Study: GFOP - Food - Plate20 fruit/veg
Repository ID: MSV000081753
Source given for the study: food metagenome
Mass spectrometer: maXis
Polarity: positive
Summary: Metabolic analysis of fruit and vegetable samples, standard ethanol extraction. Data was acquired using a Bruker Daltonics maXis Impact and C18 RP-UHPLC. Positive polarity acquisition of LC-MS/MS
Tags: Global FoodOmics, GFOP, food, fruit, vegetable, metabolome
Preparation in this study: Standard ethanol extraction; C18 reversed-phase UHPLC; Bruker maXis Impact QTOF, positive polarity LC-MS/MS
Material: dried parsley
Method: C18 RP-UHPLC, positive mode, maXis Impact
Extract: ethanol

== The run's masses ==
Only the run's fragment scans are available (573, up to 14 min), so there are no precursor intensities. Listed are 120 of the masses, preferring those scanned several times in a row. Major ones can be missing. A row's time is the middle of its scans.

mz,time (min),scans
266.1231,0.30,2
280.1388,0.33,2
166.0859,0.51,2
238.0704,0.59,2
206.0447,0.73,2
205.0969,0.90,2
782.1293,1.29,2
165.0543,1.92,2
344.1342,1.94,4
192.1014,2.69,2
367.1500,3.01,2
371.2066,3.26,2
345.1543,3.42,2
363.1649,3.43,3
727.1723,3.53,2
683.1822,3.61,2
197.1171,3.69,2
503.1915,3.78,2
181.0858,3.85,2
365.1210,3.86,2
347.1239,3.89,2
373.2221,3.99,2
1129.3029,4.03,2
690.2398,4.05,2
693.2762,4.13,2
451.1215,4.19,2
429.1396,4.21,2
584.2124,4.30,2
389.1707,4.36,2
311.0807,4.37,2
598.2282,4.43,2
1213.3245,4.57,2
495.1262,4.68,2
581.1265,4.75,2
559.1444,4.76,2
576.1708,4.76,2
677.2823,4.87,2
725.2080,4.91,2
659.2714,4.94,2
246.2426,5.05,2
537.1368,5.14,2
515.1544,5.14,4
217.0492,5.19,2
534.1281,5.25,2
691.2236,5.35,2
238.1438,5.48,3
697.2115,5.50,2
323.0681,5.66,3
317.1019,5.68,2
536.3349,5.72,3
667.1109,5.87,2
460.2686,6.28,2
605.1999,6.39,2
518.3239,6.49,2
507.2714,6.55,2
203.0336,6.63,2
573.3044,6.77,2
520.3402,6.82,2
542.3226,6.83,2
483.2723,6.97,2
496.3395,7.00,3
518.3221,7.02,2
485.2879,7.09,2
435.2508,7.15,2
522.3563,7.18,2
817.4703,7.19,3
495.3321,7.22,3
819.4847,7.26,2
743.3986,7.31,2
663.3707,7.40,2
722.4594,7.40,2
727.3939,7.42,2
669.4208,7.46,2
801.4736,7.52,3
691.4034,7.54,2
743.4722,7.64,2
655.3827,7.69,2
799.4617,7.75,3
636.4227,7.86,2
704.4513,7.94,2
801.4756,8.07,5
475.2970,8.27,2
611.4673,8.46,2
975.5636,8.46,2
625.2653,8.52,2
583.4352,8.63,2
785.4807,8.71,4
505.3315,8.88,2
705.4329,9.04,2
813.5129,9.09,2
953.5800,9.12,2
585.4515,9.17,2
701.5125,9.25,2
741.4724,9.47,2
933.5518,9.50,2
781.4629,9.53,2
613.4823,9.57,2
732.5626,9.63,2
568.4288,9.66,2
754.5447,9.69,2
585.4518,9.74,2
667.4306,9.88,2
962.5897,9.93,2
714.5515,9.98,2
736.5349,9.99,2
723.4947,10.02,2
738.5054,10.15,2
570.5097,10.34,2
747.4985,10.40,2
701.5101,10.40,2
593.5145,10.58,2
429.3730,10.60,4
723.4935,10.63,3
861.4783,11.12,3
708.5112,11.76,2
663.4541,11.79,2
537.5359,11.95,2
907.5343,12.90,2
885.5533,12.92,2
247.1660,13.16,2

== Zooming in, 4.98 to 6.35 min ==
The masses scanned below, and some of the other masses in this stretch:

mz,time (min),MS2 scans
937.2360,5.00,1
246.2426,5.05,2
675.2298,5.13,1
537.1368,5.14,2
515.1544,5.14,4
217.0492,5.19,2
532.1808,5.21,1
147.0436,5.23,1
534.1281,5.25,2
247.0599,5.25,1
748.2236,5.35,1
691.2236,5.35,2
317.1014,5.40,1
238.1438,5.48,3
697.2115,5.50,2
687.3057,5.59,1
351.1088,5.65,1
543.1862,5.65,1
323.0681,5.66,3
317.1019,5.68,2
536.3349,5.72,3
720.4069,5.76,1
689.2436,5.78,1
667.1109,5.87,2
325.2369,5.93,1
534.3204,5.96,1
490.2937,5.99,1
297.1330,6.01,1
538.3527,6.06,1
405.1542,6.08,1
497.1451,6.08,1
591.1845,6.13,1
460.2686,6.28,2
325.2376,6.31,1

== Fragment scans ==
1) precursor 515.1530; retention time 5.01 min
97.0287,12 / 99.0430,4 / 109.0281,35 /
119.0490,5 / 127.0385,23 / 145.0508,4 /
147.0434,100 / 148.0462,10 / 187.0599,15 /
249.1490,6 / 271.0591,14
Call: The ion is C26H27O11+. Estimated probability 0.99. Class: Cinnamic acids and derivatives.
Assigned peaks: 97.0287: C5H5O2+ | 99.0430: C5H7O2+ | 109.0281: C6H5O2+ | 119.0490: C8H7O+ | 127.0385: C6H7O3+ | 147.0434: C9H7O2+ | 187.0599: C8H11O5+ | 249.1490: C15H21O3+ | 271.0591: C15H11O5+

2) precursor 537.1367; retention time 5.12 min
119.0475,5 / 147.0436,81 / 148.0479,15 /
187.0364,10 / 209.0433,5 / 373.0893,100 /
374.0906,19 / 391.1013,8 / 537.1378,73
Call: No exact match. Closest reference: 2-({6-O-[(2E)-3-(4-Hydroxyphenyl)-2-propenoyl]-beta-D-glucopyranosyl}oxy)-3-phenylacrylic acid, O=C(C=Cc1ccc(O)cc1)OCC1OC(OC(=Cc2ccccc2)C(=O)O)C(O)C(O)C1O ([M+Na]+ 495.1262), shifted by +42.0106 (+C2H2O). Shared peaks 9, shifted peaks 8. Ion C26H26NaO11+, neutral C26H26O11. The formula is firmer than the structure.
Assigned peaks: 119.0475: C6H8NaO+ | 147.0436: C9H7O2+ | 187.0364: C9H8NaO3+ | 209.0433: C10H9O5+ | 537.1378: precursor

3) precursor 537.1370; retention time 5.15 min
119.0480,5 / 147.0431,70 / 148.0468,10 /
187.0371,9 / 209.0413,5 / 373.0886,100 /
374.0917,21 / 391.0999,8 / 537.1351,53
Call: Level 3: related to the [M+Na]+ ion of 2-({6-O-[(2E)-3-(4-Hydroxyphenyl)-2-propenoyl]-beta-D-glucopyranosyl}oxy)-3-phenylacrylic acid, O=C(C=Cc1ccc(O)cc1)OCC1OC(OC(=Cc2ccccc2)C(=O)O)C(O)C(O)C1O, with +C2H2O (+42.0106 Da). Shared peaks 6, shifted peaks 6. So [M+Na]+ of C26H26O11. The formula is firmer than the structure.
Assigned peaks: 119.0480: C8H7O+ | 147.0431: C9H7O2+ | 187.0371: C9H8NaO3+ | 373.0886: C17H18NaO8+ | 537.1351: precursor

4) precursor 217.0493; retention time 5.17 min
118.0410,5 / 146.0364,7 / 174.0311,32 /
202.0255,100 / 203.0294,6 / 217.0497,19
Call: Neutral formula C12H8O4 ([M+H]+); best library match Bergapten, SMILES COc1c2ccoc2cc2oc(=O)ccc12. The spectrum does not separate it from Isobergaptene (COc1cc2occc2c2oc(=O)ccc12).
Assigned peaks: 174.0311: C10H6O3+• | 202.0255: C11H6O4+• | 217.0497: precursor

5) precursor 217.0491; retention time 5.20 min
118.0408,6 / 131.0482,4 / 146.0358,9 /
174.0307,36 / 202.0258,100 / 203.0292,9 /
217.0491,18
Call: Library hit: Bergapten; C12H8O4; [M+H]+; COc1c2ccoc2cc2oc(=O)ccc12. Could also be Isobergaptene (COc1cc2occc2c2oc(=O)ccc12).
Assigned peaks: 131.0482: C9H7O+ | 174.0307: C10H6O3+• | 202.0258: C11H6O4+• | 217.0491: precursor

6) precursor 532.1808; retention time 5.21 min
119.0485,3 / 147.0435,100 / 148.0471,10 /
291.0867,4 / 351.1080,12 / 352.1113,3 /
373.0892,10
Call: Appears at about the same time as scan 2, and the two masses fit one molecule, C26H26O11, as [M+Na]+ there and [M+NH4]+ here. That would make the ion C26H30NO11+.
Assigned peaks: 147.0435: C9H7O2+ | 351.1080: C17H19O8+ | 373.0892: C19H17O8+

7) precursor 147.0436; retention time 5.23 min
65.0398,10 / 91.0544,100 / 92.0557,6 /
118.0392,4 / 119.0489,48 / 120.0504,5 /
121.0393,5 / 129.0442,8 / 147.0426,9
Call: The ion is C9H7O2+. Estimated probability 1.00.
Assigned peaks: 91.0544: C7H7+ | 119.0489: C8H7O+ | 147.0426: precursor

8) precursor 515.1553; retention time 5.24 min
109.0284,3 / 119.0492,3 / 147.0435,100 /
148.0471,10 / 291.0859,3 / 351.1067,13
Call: Comes out with scan 2, and together they fit one molecule, C26H26O11, as [M+Na]+ there and [M+H]+ here. That would make the ion C26H27O11+.
Assigned peaks: 147.0435: C9H7O2+ | 351.1067: C17H19O8+

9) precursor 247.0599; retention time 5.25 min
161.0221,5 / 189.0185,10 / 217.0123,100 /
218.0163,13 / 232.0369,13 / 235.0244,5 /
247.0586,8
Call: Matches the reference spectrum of Isopimpinellin. Formula C13H10O5, ion [M+H]+, structure COc1c2ccoc2c(OC)c2oc(=O)ccc12.
Assigned peaks: 161.0221: C9H5O3+ | 232.0369: C12H8O5+• | 247.0586: precursor

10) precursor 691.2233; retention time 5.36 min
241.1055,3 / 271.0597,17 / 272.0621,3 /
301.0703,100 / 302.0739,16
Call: Best ion formula, uncertain: C33H39O16+. Estimated probability 0.79. Class: Flavonoids.
Assigned peaks: 271.0597: C15H11O5+ | 301.0703: C16H13O6+

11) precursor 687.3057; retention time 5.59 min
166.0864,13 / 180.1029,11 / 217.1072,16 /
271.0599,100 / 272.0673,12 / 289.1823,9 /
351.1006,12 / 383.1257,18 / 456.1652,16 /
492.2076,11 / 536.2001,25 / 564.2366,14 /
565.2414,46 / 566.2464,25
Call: No confident formula. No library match.

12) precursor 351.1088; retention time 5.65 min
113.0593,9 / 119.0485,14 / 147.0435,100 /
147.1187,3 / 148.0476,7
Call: The ion is C17H19O8+. Estimated probability 1.00. Class: Cinnamic acids and derivatives.
Assigned peaks: 113.0593: C6H9O2+ | 119.0485: C8H7O+ | 147.0435: C9H7O2+

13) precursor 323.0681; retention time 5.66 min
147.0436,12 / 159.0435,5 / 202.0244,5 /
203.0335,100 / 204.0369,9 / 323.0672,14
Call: Tentatively CC(C)(Cl)C(O)COc1c2ccoc2cc2oc(=O)ccc12 (C16H15ClO5, [M+H]+). Estimated probability 0.56. Class: Coumarins and derivatives.
Assigned peaks: 147.0436: C9H7O2+ | 159.0435: C10H7O2+ | 203.0335: C11H7O4+ | 323.0672: precursor
Candidates for C16H15ClO5 [M+H]+, with the chance of each: CC(C)(Cl)C(O)COc1c2ccoc2cc2oc(=O)ccc12, p=0.56 | CC(C)(Cl)C(O)COc1coc2cc3oc(=O)ccc3cc12 (in silico), p=0.03 | other, p=0.41

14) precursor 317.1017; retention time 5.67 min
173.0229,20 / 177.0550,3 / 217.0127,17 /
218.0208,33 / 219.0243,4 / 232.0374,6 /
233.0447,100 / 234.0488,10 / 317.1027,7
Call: Tentatively Byakangelicol, COc1c2ccoc2c(OCC2OC2(C)C)c2oc(=O)ccc12 or a related isomer (C17H16O6, [M+H]+). Estimated probability 0.59.
Assigned peaks: 218.0208: C11H6O5+• | 233.0447: C12H9O5+ | 317.1027: precursor
Candidates for C17H16O6 [M+H]+, with the chance of each: Byakangelicol, COc1c2ccoc2c(OCC2OC2(C)C)c2oc(=O)ccc12, p=0.14 | Isobyakangelicol, COc1c2ccoc2c(OCC(=O)C(C)C)c2oc(=O)ccc12, p=0.10 | Apaensin, C=C(C)C(O)COc1c2ccoc2c(OC)c2oc(=O)ccc12, p=0.05 | other, p=0.71

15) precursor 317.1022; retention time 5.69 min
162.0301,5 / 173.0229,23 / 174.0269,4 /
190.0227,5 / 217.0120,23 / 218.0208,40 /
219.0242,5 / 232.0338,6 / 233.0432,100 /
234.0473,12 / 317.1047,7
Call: Tentatively Byakangelicol, COc1c2ccoc2c(OCC2OC2(C)C)c2oc(=O)ccc12 or a related isomer (C17H16O6, [M+H]+). Estimated probability 0.59. Class: Coumarins and derivatives.
Assigned peaks: 218.0208: C11H6O5+• | 233.0432: C12H9O5+ | 317.1047: precursor
Candidates for C17H16O6 [M+H]+, with the chance of each: Byakangelicol, COc1c2ccoc2c(OCC2OC2(C)C)c2oc(=O)ccc12, p=0.14 | Isobyakangelicol, COc1c2ccoc2c(OCC(=O)C(C)C)c2oc(=O)ccc12, p=0.10 | Apaensin, C=C(C)C(O)COc1c2ccoc2c(OC)c2oc(=O)ccc12, p=0.05 | other, p=0.71

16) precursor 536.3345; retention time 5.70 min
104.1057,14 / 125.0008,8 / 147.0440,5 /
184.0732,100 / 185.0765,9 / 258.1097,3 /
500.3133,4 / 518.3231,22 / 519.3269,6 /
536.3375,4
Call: Likely formula C26H50NO8P ([M+H]+, ion C26H51NO8P+). Estimated probability 0.79. Class: Glycerophospholipids.
Assigned peaks: 147.0440: C9H7O2+ | 184.0732: C5H15NO4P+ | 518.3231: C26H49NO7P+ | 536.3375: precursor

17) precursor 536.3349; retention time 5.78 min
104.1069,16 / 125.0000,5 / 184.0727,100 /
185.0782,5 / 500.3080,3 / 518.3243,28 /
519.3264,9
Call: Likely formula C26H50NO8P ([M+H]+, ion C26H51NO8P+). Estimated probability 0.80.
Assigned peaks: 104.1069: C5H14NO+ | 125.0000: C2H6O4P+ | 184.0727: C5H15NO4P+ | 518.3243: C26H49NO7P+

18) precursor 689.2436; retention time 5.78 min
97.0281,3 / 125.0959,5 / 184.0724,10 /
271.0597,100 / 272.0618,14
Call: Fragments with one fitting formula: 125.0959 C8H13O+. Ranked ion formulas (unconfirmed): C38H38N2NaO9+, score 0.08. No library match.

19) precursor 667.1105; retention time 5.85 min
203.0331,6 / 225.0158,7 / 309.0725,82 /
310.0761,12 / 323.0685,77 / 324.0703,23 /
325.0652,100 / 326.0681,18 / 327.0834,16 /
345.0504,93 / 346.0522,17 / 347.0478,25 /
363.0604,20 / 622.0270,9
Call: Tentatively CC(C)(Cl)C(O)COc1c2ccoc2cc2oc(=O)ccc12 (C16H15ClO5, [2M+Na]+). Estimated probability 0.51. Class: Coumarins and derivatives. This ion alone may not settle the call.
Assigned peaks: 203.0331: C11H7O4+

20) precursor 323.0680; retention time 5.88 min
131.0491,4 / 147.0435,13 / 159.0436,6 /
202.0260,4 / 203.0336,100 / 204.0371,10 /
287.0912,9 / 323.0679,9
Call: Tentatively CC(C)(Cl)C(O)COc1c2ccoc2cc2oc(=O)ccc12 (C16H15ClO5, [M+H]+). Estimated probability 0.56. Class: Coumarins and derivatives.
Assigned peaks: 147.0435: C9H7O2+ | 159.0436: C10H7O2+ | 203.0336: C11H7O4+ | 287.0912: C16H15O5+ | 323.0679: precursor
Candidates for C16H15ClO5 [M+H]+, with the chance of each: CC(C)(Cl)C(O)COc1c2ccoc2cc2oc(=O)ccc12, p=0.56 | CC(C)(Cl)C(O)COc1coc2cc3oc(=O)ccc3cc12 (in silico), p=0.03 | other, p=0.41

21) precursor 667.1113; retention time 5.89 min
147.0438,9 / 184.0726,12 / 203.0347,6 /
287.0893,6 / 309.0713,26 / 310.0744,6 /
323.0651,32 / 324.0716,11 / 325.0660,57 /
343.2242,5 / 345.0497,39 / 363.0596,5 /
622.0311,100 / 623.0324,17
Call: The ion is C32H30Cl2NaO10+. Estimated probability 0.97. Class: Coumarins and derivatives. This ion alone may not settle the call.
Assigned peaks: 147.0438: C9H7O2+ | 324.0716: C14H18ClNaO5+•

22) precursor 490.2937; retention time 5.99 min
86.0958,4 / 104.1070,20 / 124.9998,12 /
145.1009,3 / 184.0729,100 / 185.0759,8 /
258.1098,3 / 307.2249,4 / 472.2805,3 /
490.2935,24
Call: LPC 16:3, C24H44NO7P, [M+H]+; lysophosphatidylcholine by its class-specific fragments.
Assigned peaks: 104.1070: C5H14NO+ | 124.9998: C2H6O4P+ | 184.0729: C5H15NO4P+ | 307.2249: C19H31O3+ | 490.2935: precursor

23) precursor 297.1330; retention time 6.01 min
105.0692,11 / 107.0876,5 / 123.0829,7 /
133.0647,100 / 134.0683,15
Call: Likely formula C15H20O6 ([M+H]+, ion C15H21O6+). Estimated probability 0.92.
Assigned peaks: 105.0692: C8H9+ | 133.0647: C9H9O+

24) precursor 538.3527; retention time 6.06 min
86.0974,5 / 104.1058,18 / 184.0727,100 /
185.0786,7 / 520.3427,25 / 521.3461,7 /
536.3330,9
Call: Likely formula C26H52NO8P ([M+H]+, ion C26H53NO8P+). Estimated probability 0.96.
Assigned peaks: 184.0727: C5H15NO4P+

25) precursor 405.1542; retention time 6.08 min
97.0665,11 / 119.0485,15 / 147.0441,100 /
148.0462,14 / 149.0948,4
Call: Best ion formula, uncertain: C21H25O8+. Estimated probability 0.90. Class: Cinnamic acids and derivatives.
Assigned peaks: 119.0485: C8H7O+ | 147.0441: C9H7O2+

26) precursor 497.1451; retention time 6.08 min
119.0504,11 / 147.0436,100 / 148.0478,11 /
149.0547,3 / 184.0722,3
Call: Best ion formula, uncertain: C26H25O10+. Estimated probability 0.53.
Assigned peaks: 147.0436: C9H7O2+

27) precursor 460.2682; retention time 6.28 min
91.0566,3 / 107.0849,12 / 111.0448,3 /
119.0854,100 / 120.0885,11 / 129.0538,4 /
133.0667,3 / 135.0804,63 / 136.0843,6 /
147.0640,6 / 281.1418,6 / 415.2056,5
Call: Best ion formula, uncertain: C26H38NO6+. A better scan would help confirm this. Estimated probability 0.73.
Assigned peaks: 107.0849: C8H11+ | 119.0854: C9H11+ | 135.0804: C9H11O+ | 147.0640: C6H11O4+

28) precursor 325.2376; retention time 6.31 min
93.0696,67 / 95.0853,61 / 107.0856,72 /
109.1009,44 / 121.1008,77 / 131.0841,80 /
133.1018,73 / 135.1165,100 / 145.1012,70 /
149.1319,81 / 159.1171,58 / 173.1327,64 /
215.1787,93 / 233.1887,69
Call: Probably MG 16:3, C19H32O4, as [M+H]+. Estimated probability 0.87.
Assigned peaks: 93.0696: C7H9+ | 95.0853: C7H11+ | 107.0856: C8H11+ | 109.1009: C8H13+ | 121.1008: C9H13+ | 133.1018: C10H13+ | 135.1165: C10H15+ | 145.1012: C11H13+ | 149.1319: C11H17+ | 159.1171: C12H15+ | 173.1327: C13H17+ | 215.1787: C16H23+ | 233.1887: C16H25O+

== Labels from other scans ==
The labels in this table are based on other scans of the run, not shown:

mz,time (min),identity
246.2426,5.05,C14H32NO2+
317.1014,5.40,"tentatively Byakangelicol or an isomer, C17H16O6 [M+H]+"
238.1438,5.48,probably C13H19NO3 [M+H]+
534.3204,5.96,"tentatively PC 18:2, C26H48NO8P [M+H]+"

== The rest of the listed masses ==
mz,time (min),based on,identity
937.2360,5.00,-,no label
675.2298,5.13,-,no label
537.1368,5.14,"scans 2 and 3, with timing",probably [M+Na]+ of the molecule that gives 515.1544 (C26H26O11)
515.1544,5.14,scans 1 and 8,probably C26H26O11 [M+H]+
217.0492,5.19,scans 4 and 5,"putatively Bergapten or an isomer, C12H8O4 [M+H]+"
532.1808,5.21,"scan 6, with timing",probably [M+NH4]+ of the molecule that gives 515.1544 (C26H26O11)
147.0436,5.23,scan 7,C9H7O2+
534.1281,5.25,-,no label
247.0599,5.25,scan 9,"putatively Isopimpinellin, C13H10O5 [M+H]+"
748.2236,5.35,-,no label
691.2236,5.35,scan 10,tentatively C33H39O16+
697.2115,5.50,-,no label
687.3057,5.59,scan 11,no label
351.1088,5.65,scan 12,C17H19O8+
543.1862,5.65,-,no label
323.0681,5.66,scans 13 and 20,"tentatively CC(C)(Cl)C(O)COc1c2ccoc2cc2oc(=O)ccc12, C16H15ClO5 [M+H]+"
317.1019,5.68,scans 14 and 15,"tentatively Byakangelicol or an isomer, C17H16O6 [M+H]+"
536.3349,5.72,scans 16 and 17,probably C26H50NO8P [M+H]+
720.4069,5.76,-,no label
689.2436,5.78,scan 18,no label
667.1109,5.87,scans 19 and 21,"tentatively CC(C)(Cl)C(O)COc1c2ccoc2cc2oc(=O)ccc12, C16H15ClO5 [2M+Na]+"
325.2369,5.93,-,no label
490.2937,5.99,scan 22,"LPC 16:3, C24H44NO7P [M+H]+"
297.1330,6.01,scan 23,probably C15H20O6 [M+H]+
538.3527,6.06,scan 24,probably C26H52NO8P [M+H]+
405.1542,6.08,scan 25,tentatively C21H25O8+
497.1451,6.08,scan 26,tentatively C26H25O10+
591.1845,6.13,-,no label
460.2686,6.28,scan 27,tentatively C26H38NO6+
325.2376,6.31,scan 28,"likely MG 16:3, C19H32O4 [M+H]+"

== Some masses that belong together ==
- At 5.14 min, 3 masses probably come from one molecule, C26H26O11: 515.1544 [M+H]+, 537.1368 [M+Na]+ and 532.1808 [M+NH4]+.